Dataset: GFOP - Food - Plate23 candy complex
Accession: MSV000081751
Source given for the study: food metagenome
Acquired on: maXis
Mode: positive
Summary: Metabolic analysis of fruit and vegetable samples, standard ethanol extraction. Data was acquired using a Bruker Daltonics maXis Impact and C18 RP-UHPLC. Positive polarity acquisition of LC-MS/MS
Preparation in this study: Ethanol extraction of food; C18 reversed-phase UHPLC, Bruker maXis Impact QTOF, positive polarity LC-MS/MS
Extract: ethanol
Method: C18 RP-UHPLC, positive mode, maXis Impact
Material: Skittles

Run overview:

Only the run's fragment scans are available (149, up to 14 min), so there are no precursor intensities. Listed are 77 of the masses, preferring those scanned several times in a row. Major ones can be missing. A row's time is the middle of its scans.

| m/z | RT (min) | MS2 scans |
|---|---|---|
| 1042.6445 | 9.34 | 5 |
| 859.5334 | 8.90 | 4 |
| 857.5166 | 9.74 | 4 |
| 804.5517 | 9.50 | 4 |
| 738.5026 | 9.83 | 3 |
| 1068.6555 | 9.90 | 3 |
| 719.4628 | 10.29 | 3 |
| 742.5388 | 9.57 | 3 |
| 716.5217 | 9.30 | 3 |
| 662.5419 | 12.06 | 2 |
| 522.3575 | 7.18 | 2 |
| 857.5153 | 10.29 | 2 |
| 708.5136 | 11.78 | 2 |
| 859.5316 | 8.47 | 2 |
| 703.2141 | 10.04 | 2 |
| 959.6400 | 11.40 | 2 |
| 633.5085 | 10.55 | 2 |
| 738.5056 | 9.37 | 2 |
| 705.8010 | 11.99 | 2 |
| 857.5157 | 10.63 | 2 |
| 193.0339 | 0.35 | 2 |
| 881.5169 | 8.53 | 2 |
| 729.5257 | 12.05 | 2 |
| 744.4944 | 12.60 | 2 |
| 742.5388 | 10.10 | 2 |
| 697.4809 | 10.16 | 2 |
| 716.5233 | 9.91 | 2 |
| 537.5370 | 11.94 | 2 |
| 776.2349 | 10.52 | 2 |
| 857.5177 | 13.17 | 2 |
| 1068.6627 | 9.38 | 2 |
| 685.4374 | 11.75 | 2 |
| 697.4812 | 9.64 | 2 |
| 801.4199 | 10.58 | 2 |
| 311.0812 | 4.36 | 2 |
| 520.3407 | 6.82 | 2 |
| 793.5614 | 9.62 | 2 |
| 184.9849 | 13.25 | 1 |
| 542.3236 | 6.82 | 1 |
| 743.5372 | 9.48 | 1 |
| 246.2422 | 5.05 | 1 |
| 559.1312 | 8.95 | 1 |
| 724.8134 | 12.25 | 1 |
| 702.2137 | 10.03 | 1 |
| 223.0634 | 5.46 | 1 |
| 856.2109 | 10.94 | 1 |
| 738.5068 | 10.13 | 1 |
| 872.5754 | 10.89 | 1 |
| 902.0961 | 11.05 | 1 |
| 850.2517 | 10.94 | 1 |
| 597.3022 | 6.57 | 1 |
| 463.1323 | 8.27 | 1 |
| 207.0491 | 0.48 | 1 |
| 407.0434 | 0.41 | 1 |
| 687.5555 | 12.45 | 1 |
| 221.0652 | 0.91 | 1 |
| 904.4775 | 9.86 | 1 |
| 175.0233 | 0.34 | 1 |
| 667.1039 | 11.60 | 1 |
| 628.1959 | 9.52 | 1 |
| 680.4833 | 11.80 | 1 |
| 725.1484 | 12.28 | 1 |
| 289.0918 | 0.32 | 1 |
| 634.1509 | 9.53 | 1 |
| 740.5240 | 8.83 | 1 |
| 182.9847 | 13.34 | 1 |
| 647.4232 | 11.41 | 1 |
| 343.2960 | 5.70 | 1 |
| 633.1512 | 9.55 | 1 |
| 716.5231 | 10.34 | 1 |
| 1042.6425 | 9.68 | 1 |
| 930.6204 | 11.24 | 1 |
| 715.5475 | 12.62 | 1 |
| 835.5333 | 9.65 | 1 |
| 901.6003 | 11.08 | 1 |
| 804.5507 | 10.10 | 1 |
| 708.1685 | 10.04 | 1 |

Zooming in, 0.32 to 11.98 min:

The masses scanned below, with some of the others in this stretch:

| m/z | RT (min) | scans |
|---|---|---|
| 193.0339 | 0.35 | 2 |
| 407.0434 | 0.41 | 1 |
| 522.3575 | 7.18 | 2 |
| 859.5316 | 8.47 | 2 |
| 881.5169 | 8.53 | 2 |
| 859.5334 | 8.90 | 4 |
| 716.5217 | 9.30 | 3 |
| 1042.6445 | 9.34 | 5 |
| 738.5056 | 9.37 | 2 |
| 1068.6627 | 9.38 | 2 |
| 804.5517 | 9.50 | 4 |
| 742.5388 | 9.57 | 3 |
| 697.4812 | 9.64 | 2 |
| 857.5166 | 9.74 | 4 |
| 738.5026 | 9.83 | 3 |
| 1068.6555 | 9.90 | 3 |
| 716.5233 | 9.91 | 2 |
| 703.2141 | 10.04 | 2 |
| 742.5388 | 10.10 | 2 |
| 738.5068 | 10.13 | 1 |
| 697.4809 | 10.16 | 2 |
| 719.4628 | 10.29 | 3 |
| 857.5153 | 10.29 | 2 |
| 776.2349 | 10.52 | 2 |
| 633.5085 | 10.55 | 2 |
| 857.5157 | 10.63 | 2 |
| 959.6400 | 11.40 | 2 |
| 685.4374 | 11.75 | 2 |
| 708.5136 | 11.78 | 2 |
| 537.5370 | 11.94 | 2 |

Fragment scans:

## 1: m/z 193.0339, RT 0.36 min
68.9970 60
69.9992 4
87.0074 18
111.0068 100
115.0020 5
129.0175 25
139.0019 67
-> [M+H]+ of Citric acid (C6H8O7); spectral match. O=C(O)CC(O)(CC(=O)O)C(=O)O Isomers are not excluded.
Peaks:
  68.9970 C3HO2+
  87.0074 C3H3O3+
  111.0068 C5H3O3+
  115.0020 C4H3O4+
  129.0175 C5H5O4+

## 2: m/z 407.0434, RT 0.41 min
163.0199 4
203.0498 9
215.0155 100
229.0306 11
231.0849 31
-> Appears at about the same time as scan 1, and the two masses fit one molecule, C6H8O7, as [M+H]+ there and [2M+Na]+ here. [2M+Na]+ of C6H8O7, probably Citric acid, O=C(O)CC(O)(CC(=O)O)C(=O)O. This ion alone may not settle the call. (p = 0.78).
Peaks:
  163.0199 C3H8NaO6+
  215.0155 C6H8NaO7+
  229.0306 C7H10NaO7+

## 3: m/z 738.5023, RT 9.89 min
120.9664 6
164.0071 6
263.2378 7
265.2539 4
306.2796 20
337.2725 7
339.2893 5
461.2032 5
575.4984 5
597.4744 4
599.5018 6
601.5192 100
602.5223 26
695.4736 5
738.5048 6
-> Likely formula C39H74NO8P ([M+Na]+, ion C39H74NNaO8P+). (p = 0.83).
Peaks:
  164.0071 C2H8NNaO4P+
  337.2725 C21H37O3+
  339.2893 C21H39O3+
  738.5048 C39H74NNaO8P+ (precursor)

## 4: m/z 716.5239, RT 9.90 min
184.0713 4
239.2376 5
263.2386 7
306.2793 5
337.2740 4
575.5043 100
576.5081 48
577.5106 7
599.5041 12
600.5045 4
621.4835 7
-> Elutes with scan 3, and the two masses fit one molecule, C39H74NO8P, as [M+Na]+ there and [M+H]+ here. phosphatidylethanolamine; PE 34:2; C39H74NO8P; [M+H]+.
Peaks:
  306.2793 C20H36NO+
  621.4835 C34H70O7P+

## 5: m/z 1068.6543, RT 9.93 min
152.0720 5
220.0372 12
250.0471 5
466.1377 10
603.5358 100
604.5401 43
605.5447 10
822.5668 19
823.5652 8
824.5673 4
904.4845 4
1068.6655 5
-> Likely formula C53H98NO18P ([M+H]+, ion C53H99NO18P+).

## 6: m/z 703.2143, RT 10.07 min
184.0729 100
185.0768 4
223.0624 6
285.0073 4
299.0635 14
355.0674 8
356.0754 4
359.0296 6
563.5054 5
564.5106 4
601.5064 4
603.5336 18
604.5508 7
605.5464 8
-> Likely siloxane background ion. A better scan would help confirm this. (p = 0.93)

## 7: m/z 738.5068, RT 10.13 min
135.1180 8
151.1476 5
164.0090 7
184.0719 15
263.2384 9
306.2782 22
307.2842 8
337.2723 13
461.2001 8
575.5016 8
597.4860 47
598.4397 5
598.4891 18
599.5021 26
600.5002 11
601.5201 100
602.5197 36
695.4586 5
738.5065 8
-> Ion formula C41H73NO8P+; adduct and structure open. (p = 0.99).
Peaks:
  151.1476 C11H19+
  164.0090 C4H7NO4P+
  184.0719 C5H15NO4P+
  306.2782 C20H36NO+
  337.2723 C21H37O3+
  575.5016 C37H67O4+
  597.4860 C39H65O4+
  599.5021 C39H67O4+
  695.4586 C39H68O8P+
  738.5065 C41H73NO8P+ (precursor)

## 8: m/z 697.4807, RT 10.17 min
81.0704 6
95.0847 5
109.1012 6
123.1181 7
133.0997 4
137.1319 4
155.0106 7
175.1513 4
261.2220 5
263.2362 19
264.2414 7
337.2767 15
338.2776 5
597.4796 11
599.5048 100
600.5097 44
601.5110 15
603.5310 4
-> Ion formula C39H70O8P+; adduct and structure open. A better scan would help confirm this.

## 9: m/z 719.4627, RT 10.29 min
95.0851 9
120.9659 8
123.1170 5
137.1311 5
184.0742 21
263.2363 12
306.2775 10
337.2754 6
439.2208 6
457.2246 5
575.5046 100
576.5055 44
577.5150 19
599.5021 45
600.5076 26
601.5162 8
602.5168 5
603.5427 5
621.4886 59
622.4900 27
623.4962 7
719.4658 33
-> Best ion formula, uncertain: C39H69NaO8P+.

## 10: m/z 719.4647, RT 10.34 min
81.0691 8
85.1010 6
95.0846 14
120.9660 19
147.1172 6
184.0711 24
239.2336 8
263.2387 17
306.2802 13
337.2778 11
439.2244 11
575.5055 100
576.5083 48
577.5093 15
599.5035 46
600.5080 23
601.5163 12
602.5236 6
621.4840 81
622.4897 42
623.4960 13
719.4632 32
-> Best ion formula, uncertain: C39H69NaO8P+.

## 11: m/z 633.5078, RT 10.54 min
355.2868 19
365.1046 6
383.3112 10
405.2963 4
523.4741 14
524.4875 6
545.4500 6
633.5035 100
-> Ion formula C37H70NaO6+; adduct and structure open.

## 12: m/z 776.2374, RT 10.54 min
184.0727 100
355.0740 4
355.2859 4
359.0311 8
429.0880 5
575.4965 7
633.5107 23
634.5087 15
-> Likely siloxane background ion. A better scan would help confirm this. (p = 0.93)

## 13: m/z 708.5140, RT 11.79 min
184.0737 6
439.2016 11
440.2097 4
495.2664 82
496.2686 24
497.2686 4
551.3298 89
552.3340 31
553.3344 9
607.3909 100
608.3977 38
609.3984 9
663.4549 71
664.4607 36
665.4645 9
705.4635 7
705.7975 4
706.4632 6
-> Precursor loses C2H7N to 663.4549. Formula candidates: C51H66NO+ 0.12. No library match.

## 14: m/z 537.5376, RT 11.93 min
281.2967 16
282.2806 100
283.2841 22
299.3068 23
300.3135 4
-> Ion formula C34H69N2O2+; adduct and structure open. A better scan would help confirm this.

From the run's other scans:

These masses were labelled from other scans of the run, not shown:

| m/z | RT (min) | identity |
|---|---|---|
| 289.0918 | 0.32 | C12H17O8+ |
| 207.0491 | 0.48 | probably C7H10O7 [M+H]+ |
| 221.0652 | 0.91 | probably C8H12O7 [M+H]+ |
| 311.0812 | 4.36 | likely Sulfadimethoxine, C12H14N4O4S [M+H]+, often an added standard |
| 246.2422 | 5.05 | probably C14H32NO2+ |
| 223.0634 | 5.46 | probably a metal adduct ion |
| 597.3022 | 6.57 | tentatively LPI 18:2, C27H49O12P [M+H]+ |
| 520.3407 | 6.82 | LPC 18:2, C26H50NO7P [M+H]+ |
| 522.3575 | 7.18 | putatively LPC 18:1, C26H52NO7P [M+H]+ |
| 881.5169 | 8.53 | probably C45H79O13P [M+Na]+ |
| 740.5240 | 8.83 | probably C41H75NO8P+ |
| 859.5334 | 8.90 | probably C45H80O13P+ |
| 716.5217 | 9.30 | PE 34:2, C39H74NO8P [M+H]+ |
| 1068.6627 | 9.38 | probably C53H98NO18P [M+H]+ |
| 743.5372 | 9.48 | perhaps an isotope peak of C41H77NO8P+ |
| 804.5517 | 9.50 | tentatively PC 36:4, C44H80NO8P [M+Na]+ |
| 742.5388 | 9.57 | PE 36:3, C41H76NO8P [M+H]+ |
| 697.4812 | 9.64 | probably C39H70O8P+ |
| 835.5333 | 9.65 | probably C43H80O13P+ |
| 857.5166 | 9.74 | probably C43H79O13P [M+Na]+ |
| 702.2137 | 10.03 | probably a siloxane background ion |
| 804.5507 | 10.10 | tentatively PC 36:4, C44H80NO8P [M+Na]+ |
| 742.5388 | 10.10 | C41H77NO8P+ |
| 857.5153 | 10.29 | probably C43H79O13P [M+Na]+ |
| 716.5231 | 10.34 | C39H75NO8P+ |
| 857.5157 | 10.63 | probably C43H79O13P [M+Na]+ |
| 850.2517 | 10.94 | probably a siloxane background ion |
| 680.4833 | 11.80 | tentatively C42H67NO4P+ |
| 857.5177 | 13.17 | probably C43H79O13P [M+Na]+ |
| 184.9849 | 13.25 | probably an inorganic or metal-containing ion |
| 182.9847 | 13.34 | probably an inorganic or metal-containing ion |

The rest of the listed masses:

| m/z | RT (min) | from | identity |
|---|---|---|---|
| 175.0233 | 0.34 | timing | probably [M+H-H2O]+ of the molecule that gives 193.0339 (putatively Citric acid) |
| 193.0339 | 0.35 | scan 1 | putatively Citric acid, C6H8O7 [M+H]+ |
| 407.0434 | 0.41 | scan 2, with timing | probably [2M+Na]+ of the molecule that gives 193.0339 (putatively Citric acid) |
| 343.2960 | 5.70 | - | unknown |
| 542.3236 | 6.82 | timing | probably [M+Na]+ of the molecule that gives 520.3407 (LPC 18:2) |
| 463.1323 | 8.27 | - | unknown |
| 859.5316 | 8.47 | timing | probably [M+H]+ of the molecule that gives 881.5169 (C45H79O13P) |
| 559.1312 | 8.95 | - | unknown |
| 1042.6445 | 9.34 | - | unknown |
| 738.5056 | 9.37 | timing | probably [M+Na]+ of the molecule that gives 716.5217 (PE 34:2) |
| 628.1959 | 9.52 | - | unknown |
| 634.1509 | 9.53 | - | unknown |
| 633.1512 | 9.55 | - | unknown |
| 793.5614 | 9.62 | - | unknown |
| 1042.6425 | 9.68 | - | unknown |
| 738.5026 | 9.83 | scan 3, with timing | probably [M+Na]+ of the molecule that gives 716.5233 (PE 34:2) |
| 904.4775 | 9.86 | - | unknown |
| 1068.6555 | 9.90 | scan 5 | probably C53H98NO18P [M+H]+ |
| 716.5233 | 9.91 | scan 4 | PE 34:2, C39H74NO8P [M+H]+ |
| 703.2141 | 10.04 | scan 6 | probably a siloxane background ion |
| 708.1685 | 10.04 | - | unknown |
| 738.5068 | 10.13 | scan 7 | C41H73NO8P+ |
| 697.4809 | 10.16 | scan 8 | probably C39H70O8P+ |
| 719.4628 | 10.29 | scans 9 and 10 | tentatively C39H69NaO8P+ |
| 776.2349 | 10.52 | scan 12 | probably a siloxane background ion |
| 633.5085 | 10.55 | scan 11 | probably C37H70NaO6+ |
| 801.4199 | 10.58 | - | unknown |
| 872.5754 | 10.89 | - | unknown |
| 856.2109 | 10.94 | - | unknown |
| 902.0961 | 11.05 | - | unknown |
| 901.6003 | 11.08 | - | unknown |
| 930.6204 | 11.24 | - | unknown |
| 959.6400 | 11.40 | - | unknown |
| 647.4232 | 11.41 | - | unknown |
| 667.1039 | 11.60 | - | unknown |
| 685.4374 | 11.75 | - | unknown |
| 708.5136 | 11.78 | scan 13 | unknown |
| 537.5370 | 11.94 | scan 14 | probably C34H69N2O2+ |
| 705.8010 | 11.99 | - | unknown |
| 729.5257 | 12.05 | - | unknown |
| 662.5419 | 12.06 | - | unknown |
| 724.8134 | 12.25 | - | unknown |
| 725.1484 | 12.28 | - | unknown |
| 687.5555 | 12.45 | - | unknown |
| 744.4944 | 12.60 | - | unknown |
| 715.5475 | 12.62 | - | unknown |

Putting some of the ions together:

- At 0.35 min, 3 masses probably come from one molecule, putatively Citric acid (C6H8O7): 193.0339 [M+H]+, 175.0233 [M+H-H2O]+ and 407.0434 [2M+Na]+.
- At 6.82 min, 2 masses probably come from one molecule, LPC 18:2 (C26H50NO7P): 520.3407 [M+H]+ and 542.3236 [M+Na]+.
- At 8.53 min, 2 masses probably come from one molecule, C45H79O13P: 881.5169 [M+Na]+ and 859.5316 [M+H]+.
- At 9.30 min, 2 masses probably come from one molecule, PE 34:2 (C39H74NO8P): 716.5217 [M+H]+ and 738.5056 [M+Na]+.
- At 9.91 min, 2 masses probably come from one molecule, PE 34:2 (C39H74NO8P): 716.5233 [M+H]+ and 738.5026 [M+Na]+.